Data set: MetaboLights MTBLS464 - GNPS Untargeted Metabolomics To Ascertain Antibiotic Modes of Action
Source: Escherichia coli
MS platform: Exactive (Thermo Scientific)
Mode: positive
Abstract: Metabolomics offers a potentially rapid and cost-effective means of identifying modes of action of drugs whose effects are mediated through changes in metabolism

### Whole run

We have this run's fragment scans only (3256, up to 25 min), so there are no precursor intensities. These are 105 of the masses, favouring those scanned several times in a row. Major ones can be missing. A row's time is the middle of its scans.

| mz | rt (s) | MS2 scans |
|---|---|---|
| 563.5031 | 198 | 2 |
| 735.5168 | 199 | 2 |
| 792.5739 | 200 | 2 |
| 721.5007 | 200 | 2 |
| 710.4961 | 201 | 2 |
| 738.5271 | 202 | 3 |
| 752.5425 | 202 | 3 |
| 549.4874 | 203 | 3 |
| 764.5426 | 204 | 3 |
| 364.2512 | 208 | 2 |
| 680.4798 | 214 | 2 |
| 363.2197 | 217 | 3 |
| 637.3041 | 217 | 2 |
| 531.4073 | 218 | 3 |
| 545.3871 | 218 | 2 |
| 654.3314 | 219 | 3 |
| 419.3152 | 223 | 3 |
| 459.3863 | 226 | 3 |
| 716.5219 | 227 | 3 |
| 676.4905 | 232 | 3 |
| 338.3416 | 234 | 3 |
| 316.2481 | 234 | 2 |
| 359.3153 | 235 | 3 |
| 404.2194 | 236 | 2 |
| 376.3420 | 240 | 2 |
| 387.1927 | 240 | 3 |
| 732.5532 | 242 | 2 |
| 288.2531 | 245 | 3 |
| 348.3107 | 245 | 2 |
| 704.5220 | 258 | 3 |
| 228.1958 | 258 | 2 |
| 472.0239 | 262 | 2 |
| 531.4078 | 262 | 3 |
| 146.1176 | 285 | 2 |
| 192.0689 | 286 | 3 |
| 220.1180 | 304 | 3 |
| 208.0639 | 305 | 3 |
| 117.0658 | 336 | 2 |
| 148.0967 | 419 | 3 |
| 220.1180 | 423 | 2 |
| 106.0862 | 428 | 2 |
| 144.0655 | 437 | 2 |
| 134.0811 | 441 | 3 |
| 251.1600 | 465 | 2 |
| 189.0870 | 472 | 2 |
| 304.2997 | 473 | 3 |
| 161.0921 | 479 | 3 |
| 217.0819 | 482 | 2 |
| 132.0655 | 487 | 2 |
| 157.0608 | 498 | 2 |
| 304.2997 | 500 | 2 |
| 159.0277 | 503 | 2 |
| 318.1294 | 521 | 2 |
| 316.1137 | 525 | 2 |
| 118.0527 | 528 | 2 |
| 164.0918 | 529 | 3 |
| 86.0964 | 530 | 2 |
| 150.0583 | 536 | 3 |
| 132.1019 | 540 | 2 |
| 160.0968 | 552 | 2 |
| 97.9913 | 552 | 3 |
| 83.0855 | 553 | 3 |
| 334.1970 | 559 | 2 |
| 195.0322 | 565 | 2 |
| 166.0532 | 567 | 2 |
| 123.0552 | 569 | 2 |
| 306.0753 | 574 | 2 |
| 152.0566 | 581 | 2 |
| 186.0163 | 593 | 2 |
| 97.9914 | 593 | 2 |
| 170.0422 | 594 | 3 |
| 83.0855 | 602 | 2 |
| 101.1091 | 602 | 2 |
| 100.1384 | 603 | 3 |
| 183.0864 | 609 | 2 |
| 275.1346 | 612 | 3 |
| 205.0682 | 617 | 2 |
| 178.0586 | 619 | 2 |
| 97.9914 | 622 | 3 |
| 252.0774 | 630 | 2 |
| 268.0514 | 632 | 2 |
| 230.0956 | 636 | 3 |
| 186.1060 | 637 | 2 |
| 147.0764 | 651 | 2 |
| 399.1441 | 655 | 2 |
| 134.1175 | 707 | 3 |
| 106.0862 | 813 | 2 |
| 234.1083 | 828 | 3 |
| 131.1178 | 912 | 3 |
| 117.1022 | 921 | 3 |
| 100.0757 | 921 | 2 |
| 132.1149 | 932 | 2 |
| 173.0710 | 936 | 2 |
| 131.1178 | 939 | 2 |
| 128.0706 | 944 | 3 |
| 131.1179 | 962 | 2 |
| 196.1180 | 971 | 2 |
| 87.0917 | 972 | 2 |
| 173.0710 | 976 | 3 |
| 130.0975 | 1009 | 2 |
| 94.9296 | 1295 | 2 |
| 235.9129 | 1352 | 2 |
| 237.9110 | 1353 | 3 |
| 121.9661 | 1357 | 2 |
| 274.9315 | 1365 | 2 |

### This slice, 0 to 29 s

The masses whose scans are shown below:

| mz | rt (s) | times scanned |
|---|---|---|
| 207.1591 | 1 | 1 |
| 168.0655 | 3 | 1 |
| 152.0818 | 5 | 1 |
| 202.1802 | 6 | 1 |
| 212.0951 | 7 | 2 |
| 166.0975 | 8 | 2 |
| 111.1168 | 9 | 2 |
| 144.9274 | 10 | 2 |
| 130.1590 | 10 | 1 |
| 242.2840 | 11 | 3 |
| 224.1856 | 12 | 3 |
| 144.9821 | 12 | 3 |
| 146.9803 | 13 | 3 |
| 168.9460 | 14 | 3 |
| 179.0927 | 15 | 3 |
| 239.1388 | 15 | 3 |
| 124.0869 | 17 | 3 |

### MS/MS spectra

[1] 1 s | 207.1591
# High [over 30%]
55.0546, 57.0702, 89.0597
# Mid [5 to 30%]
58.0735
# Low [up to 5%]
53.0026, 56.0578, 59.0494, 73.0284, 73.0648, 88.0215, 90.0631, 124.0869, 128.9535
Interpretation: Tentatively Triethylene glycol monobutyl ether, CCCCOCCOCCOCCO or a related isomer (C10H22O4, [M+H]+). Class: Organooxygen compounds.
Peak assignments: 55.0546 C4H7+; 57.0702 C4H9+; 89.0597 C4H9O2+
Possible structures for C10H22O4 [M+H]+ (probability): 0.38 Triethylene glycol monobutyl ether, CCCCOCCOCCOCCO; 0.62 other

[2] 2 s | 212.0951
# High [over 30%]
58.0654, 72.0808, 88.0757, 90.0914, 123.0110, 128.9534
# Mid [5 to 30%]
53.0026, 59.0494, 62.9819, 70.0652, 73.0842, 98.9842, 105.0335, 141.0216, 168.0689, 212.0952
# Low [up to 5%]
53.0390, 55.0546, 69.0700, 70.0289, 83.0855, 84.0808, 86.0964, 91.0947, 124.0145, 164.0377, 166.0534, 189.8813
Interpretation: Ion formula C7H18NO4S+; adduct and structure open.
Peak assignments: 53.0026 C3HO+; 55.0546 C4H7+; 58.0654 C3H8N+; 59.0494 C3H7O+; 70.0652 C4H8N+; 72.0808 C4H10N+; 86.0964 C5H12N+; 88.0757 C4H10NO+; 90.0914 C4H12NO+; 105.0335 C7H5O+; 123.0110 C3H7O3S+ (loss of C4H11NO); 141.0216 C3H9O4S+ (loss of C4H9N); 166.0534 C5H12NO3S+ (loss of C2H6O); 168.0689 C5H14NO3S+ (loss of C2H4O); 212.0952 C7H18NO4S+ (precursor)

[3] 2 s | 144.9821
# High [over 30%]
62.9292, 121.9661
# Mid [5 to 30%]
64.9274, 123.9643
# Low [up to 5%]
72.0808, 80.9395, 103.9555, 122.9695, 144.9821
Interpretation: Reads as inorganic or metal-containing ion.

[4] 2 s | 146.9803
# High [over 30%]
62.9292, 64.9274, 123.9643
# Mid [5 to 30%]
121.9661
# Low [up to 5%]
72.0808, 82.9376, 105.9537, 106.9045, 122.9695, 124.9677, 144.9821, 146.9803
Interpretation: Reads as inorganic or metal-containing ion.

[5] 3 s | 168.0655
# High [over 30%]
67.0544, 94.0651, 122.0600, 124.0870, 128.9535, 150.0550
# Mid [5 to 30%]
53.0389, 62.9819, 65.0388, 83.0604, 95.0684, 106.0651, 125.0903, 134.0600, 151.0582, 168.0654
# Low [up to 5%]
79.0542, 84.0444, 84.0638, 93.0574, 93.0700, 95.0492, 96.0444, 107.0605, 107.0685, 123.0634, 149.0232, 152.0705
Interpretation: Ion formula C8H10NO3+; adduct and structure open.
Peak assignments: 53.0389 C4H5+; 65.0388 C5H5+; 67.0544 C5H7+; 79.0542 C6H7+ (loss of C2H3NO3); 94.0651 C6H8N+ (loss of C2H2O3); 106.0651 C7H8N+ (loss of CH2O3); 122.0600 C7H8NO+ (loss of CH2O2); 150.0550 C8H8NO2+ (loss of H2O); 168.0654 C8H10NO3+ (precursor)

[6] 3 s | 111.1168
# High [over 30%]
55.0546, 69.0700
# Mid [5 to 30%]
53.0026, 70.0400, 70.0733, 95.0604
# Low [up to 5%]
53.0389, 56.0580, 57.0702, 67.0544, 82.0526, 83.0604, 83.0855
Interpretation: Ion formula C8H15+; adduct and structure open.
Peak assignments: 55.0546 C4H7+ (loss of C4H8); 57.0702 C4H9+ (loss of C4H6); 67.0544 C5H7+ (loss of C3H8); 69.0700 C5H9+ (loss of C3H6)

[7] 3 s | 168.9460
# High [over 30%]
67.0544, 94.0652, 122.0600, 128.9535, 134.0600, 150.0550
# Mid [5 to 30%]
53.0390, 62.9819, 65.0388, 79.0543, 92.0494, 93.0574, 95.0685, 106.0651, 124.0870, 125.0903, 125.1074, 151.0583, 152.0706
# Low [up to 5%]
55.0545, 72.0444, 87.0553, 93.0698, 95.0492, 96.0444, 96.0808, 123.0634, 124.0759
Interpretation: Unassigned.

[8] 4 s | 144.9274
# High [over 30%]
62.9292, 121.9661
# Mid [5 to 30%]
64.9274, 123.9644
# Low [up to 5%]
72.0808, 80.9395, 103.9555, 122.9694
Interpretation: Reads as inorganic or metal-containing ion.

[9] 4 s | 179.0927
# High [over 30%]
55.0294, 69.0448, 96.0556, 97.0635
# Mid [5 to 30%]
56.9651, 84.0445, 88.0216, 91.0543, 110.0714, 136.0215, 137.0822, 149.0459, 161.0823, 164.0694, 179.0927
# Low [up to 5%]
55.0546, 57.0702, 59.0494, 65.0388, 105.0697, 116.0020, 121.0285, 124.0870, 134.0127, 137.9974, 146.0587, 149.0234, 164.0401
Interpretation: Ion formula C8H11N4O+; adduct and structure open.
Peak assignments: 55.0294 C2H3N2+; 69.0448 C3H5N2+; 84.0445 C4H6NO+ (loss of C4H5N3); 96.0556 C4H6N3+ (loss of C4H5NO); 110.0714 C5H8N3+ (loss of C3H3NO); 137.0822 C6H9N4+ (loss of C2H2O); 149.0459 C6H5N4O+ (loss of C2H6); 161.0823 C8H9N4+ (loss of H2O); 164.0694 C7H8N4O+•; 179.0927 C8H11N4O+ (precursor)

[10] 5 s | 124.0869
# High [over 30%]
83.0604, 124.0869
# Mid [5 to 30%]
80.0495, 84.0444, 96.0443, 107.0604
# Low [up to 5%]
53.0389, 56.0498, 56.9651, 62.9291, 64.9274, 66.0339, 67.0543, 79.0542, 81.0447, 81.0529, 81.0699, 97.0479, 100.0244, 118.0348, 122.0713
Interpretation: Ion formula C6H10N3+; adduct and structure open.
Peak assignments: 53.0389 C4H5+ (loss of C2H5N3); 80.0495 C5H6N+ (loss of CH4N2); 83.0604 C4H7N2+ (loss of C2H3N); 107.0604 C6H7N2+ (loss of NH3); 124.0869 C6H10N3+ (precursor)

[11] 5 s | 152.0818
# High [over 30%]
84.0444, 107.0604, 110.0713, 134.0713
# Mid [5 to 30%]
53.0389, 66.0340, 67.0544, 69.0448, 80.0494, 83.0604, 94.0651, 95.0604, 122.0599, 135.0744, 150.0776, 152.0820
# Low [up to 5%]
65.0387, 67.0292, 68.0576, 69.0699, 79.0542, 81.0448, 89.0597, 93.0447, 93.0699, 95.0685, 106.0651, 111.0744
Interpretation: C7H10N3O+; most likely C7H9N3O as [M+H]+. No structure assigned.
Peak assignments: 53.0389 C4H5+ (loss of C3H5N3O); 66.0340 C4H4N+ (loss of C3H6N2O); 67.0544 C5H7+ (loss of C2H3N3O); 69.0448 C3H5N2+ (loss of C4H5NO); 80.0494 C5H6N+ (loss of C2H4N2O); 83.0604 C4H7N2+ (loss of C3H3NO); 84.0444 C4H6NO+ (loss of C3H4N2); 93.0447 C5H5N2+ (loss of C2H5NO); 94.0651 C6H8N+ (loss of CH2N2O); 95.0604 C5H7N2+ (loss of C2H3NO); 107.0604 C6H7N2+ (loss of CH3NO); 110.0713 C5H8N3+ (loss of C2H2O); 134.0713 C7H8N3+ (loss of H2O)

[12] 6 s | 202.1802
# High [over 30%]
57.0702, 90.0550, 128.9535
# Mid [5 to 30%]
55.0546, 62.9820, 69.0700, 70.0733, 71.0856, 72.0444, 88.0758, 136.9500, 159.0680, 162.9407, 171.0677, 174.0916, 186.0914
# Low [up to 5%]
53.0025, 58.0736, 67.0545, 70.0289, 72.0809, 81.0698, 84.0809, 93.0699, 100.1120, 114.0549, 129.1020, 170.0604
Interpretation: C11H24NO2+; most likely C11H23NO2 as [M+H]+. No structure assigned.
Peak assignments: 55.0546 C4H7+; 57.0702 C4H9+; 69.0700 C5H9+; 70.0289 C3H4NO+; 71.0856 C5H11+; 72.0444 C3H6NO+; 88.0758 C4H10NO+; 90.0550 C3H8NO2+

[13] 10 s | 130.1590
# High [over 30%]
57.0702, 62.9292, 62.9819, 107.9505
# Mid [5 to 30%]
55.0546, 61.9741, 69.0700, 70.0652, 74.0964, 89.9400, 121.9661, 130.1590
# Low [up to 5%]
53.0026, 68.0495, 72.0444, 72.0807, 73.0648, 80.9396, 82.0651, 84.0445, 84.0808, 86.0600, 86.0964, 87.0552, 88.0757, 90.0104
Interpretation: Best ion formula, uncertain: C8H20N+. Much of the strong signal is not assigned to this ion.

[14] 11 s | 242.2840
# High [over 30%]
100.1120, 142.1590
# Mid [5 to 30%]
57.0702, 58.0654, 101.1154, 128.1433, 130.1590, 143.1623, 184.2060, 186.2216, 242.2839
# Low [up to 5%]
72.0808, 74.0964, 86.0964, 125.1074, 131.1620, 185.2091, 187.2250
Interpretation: Tetrabutylammonium, C16H36N, [M]+, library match (level 2). SMILES CCCC[N+](CCCC)(CCCC)CCCC Stereochemistry is not determined. Compound class: Organic nitrogen compounds / Organonitrogen compounds.
Peak assignments: 58.0654 C3H8N+; 72.0808 C4H10N+; 74.0964 C4H12N+; 86.0964 C5H12N+; 100.1120 C6H14N+; 128.1433 C8H18N+; 130.1590 C8H20N+; 142.1590 C9H20N+; 184.2060 C12H26N+ (loss of C4H10); 186.2216 C12H28N+ (loss of C4H8); 242.2839 C16H36N+ (precursor)

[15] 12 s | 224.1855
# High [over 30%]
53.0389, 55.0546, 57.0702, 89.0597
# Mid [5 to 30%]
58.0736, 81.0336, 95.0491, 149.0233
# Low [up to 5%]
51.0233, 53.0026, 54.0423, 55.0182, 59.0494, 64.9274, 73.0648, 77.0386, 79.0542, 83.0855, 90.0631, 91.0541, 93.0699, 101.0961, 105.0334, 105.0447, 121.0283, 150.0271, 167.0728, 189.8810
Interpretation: C10H22O4, seen as [M+NH4]+; assigned to Triethylene glycol monobutyl ether, CCCCOCCOCCOCCO. Class: Organooxygen compounds.
Peak assignments: 51.0233 C4H3+; 53.0389 C4H5+; 55.0546 C4H7+; 57.0702 C4H9+; 81.0336 C5H5O+; 89.0597 C4H9O2+; 95.0491 C6H7O+
Possible structures for C10H22O4 [M+NH4]+ (probability): 0.97 Triethylene glycol monobutyl ether, CCCCOCCOCCOCCO; 0.03 other

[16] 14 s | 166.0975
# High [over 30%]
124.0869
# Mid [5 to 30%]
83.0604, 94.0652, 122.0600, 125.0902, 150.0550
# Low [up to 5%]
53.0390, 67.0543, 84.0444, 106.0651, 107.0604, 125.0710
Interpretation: C8H12N3O+; most likely C8H11N3O as [M+H]+. No structure assigned.
Peak assignments: 67.0543 C5H7+ (loss of C3H5N3O); 83.0604 C4H7N2+ (loss of C4H5NO); 94.0652 C6H8N+ (loss of C2H4N2O); 122.0600 C7H8NO+ (loss of CH4N2); 124.0869 C6H10N3+ (loss of C2H2O)

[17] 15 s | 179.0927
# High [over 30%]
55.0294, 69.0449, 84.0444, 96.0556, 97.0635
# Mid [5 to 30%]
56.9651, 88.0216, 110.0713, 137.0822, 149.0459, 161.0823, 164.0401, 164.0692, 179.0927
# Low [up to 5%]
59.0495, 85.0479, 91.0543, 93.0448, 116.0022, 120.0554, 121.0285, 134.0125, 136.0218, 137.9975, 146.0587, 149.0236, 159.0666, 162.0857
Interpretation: Ion formula C8H11N4O+; adduct and structure open.
Peak assignments: 55.0294 C2H3N2+; 69.0449 C3H5N2+; 84.0444 C4H6NO+ (loss of C4H5N3); 96.0556 C4H6N3+ (loss of C4H5NO); 110.0713 C5H8N3+ (loss of C3H3NO); 137.0822 C6H9N4+ (loss of C2H2O); 149.0459 C6H5N4O+ (loss of C2H6); 161.0823 C8H9N4+ (loss of H2O); 164.0692 C7H8N4O+•; 179.0927 C8H11N4O+ (precursor)

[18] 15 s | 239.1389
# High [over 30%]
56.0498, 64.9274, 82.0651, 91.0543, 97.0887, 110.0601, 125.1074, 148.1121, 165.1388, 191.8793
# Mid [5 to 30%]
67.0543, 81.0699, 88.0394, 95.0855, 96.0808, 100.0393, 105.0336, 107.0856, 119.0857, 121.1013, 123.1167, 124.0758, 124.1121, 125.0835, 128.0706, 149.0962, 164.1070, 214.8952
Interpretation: Best ion formula, uncertain: C12H19N2O3+. The call may need more than this one scan.
Peak assignments: 56.0498 C3H6N+; 67.0543 C5H7+; 81.0699 C6H9+; 82.0651 C5H8N+; 88.0394 C3H6NO2+; 91.0543 C7H7+; 95.0855 C7H11+; 96.0808 C6H10N+; 100.0393 C4H6NO2+; 105.0336 C7H5O+; 107.0856 C8H11+; 110.0601 C6H8NO+; 119.0857 C9H11+; 121.1013 C9H13+; 123.1167 C9H15+; 124.0758 C7H10NO+; 124.1121 C8H14N+; 125.1074 C7H13N2+; 128.0706 C6H10NO2+; 148.1121 C10H14N+ (loss of C2H5NO3); 149.0962 C10H13O+ (loss of C2H6N2O2); 164.1070 C10H14NO+ (loss of C2H5NO2); 165.1388 C10H17N2+ (loss of C2H2O3)

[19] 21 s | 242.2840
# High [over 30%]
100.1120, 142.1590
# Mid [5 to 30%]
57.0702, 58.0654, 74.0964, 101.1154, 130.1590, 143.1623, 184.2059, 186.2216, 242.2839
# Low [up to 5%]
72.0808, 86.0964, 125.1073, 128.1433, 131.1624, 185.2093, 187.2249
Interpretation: [M]+, C16H36N, CCCC[N+](CCCC)(CCCC)CCCC, Tetrabutylammonium [level 2]. (Organonitrogen compounds).
Peak assignments: 58.0654 C3H8N+; 72.0808 C4H10N+; 74.0964 C4H12N+; 86.0964 C5H12N+; 100.1120 C6H14N+; 128.1433 C8H18N+; 130.1590 C8H20N+; 142.1590 C9H20N+; 184.2059 C12H26N+ (loss of C4H10); 186.2216 C12H28N+ (loss of C4H8); 242.2839 C16H36N+ (precursor)

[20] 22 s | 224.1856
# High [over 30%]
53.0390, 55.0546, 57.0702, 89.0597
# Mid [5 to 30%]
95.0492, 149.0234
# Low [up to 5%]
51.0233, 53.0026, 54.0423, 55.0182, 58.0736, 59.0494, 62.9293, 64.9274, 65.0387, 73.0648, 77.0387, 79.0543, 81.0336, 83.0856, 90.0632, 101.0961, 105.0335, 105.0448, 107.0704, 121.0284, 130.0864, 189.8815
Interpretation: C10H22O4, seen as [M+NH4]+; assigned to Triethylene glycol monobutyl ether, CCCCOCCOCCOCCO.
Peak assignments: 51.0233 C4H3+; 53.0390 C4H5+; 55.0546 C4H7+; 57.0702 C4H9+; 83.0856 C6H11+; 89.0597 C4H9O2+; 95.0492 C6H7O+
Possible structures for C10H22O4 [M+NH4]+ (probability): 0.97 Triethylene glycol monobutyl ether, CCCCOCCOCCOCCO; 0.03 other

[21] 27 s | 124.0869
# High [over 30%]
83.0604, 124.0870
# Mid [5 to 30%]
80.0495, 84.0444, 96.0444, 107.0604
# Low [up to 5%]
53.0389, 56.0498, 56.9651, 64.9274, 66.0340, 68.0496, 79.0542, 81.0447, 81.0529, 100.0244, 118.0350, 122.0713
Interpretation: Ion formula C6H10N3+; adduct and structure open.
Peak assignments: 66.0340 C4H4N+ (loss of C2H6N2); 80.0495 C5H6N+ (loss of CH4N2); 83.0604 C4H7N2+ (loss of C2H3N); 107.0604 C6H7N2+ (loss of NH3); 124.0870 C6H10N3+ (precursor)

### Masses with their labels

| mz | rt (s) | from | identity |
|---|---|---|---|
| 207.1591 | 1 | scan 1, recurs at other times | tentatively Triethylene glycol monobutyl ether or an isomer, C10H22O4 [M+H]+, usually a lab contaminant (perhaps background, or a peak's tail) |
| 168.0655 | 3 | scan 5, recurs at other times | C8H10NO3+ (perhaps background, or a peak's tail) |
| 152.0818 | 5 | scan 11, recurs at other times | probably C7H9N3O [M+H]+ (perhaps background, or a peak's tail) |
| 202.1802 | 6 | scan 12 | probably C11H23NO2 [M+H]+ |
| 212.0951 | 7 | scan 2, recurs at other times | C7H18NO4S+ (perhaps background, or a peak's tail) |
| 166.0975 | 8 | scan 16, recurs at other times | probably C8H11N3O [M+H]+ (perhaps background, or a peak's tail) |
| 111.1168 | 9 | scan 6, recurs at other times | C8H15+ (perhaps background, or a peak's tail) |
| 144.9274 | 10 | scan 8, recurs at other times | probably an inorganic or metal-containing ion (perhaps background, or a peak's tail) |
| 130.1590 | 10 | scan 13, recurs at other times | tentatively C8H20N+ (the spectrum may be mixed) (perhaps background, or a peak's tail) |
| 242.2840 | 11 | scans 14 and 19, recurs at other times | putatively Tetrabutylammonium, C16H36N [M]+, usually a lab contaminant (perhaps background, or a peak's tail) |
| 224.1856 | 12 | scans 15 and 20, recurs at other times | Triethylene glycol monobutyl ether, C10H22O4 [M+NH4]+, usually a lab contaminant (perhaps background, or a peak's tail) |
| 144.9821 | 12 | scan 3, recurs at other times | probably an inorganic or metal-containing ion (perhaps background, or a peak's tail) |
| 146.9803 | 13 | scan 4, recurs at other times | probably an inorganic or metal-containing ion (perhaps background, or a peak's tail) |
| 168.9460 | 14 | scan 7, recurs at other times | unassigned (perhaps background, or a peak's tail) |
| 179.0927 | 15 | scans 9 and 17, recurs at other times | C8H11N4O+ (perhaps background, or a peak's tail) |
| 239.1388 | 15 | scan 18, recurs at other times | tentatively C12H19N2O3+ (perhaps background, or a peak's tail) |
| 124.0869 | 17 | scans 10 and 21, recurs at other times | C6H10N3+ (perhaps background, or a peak's tail) |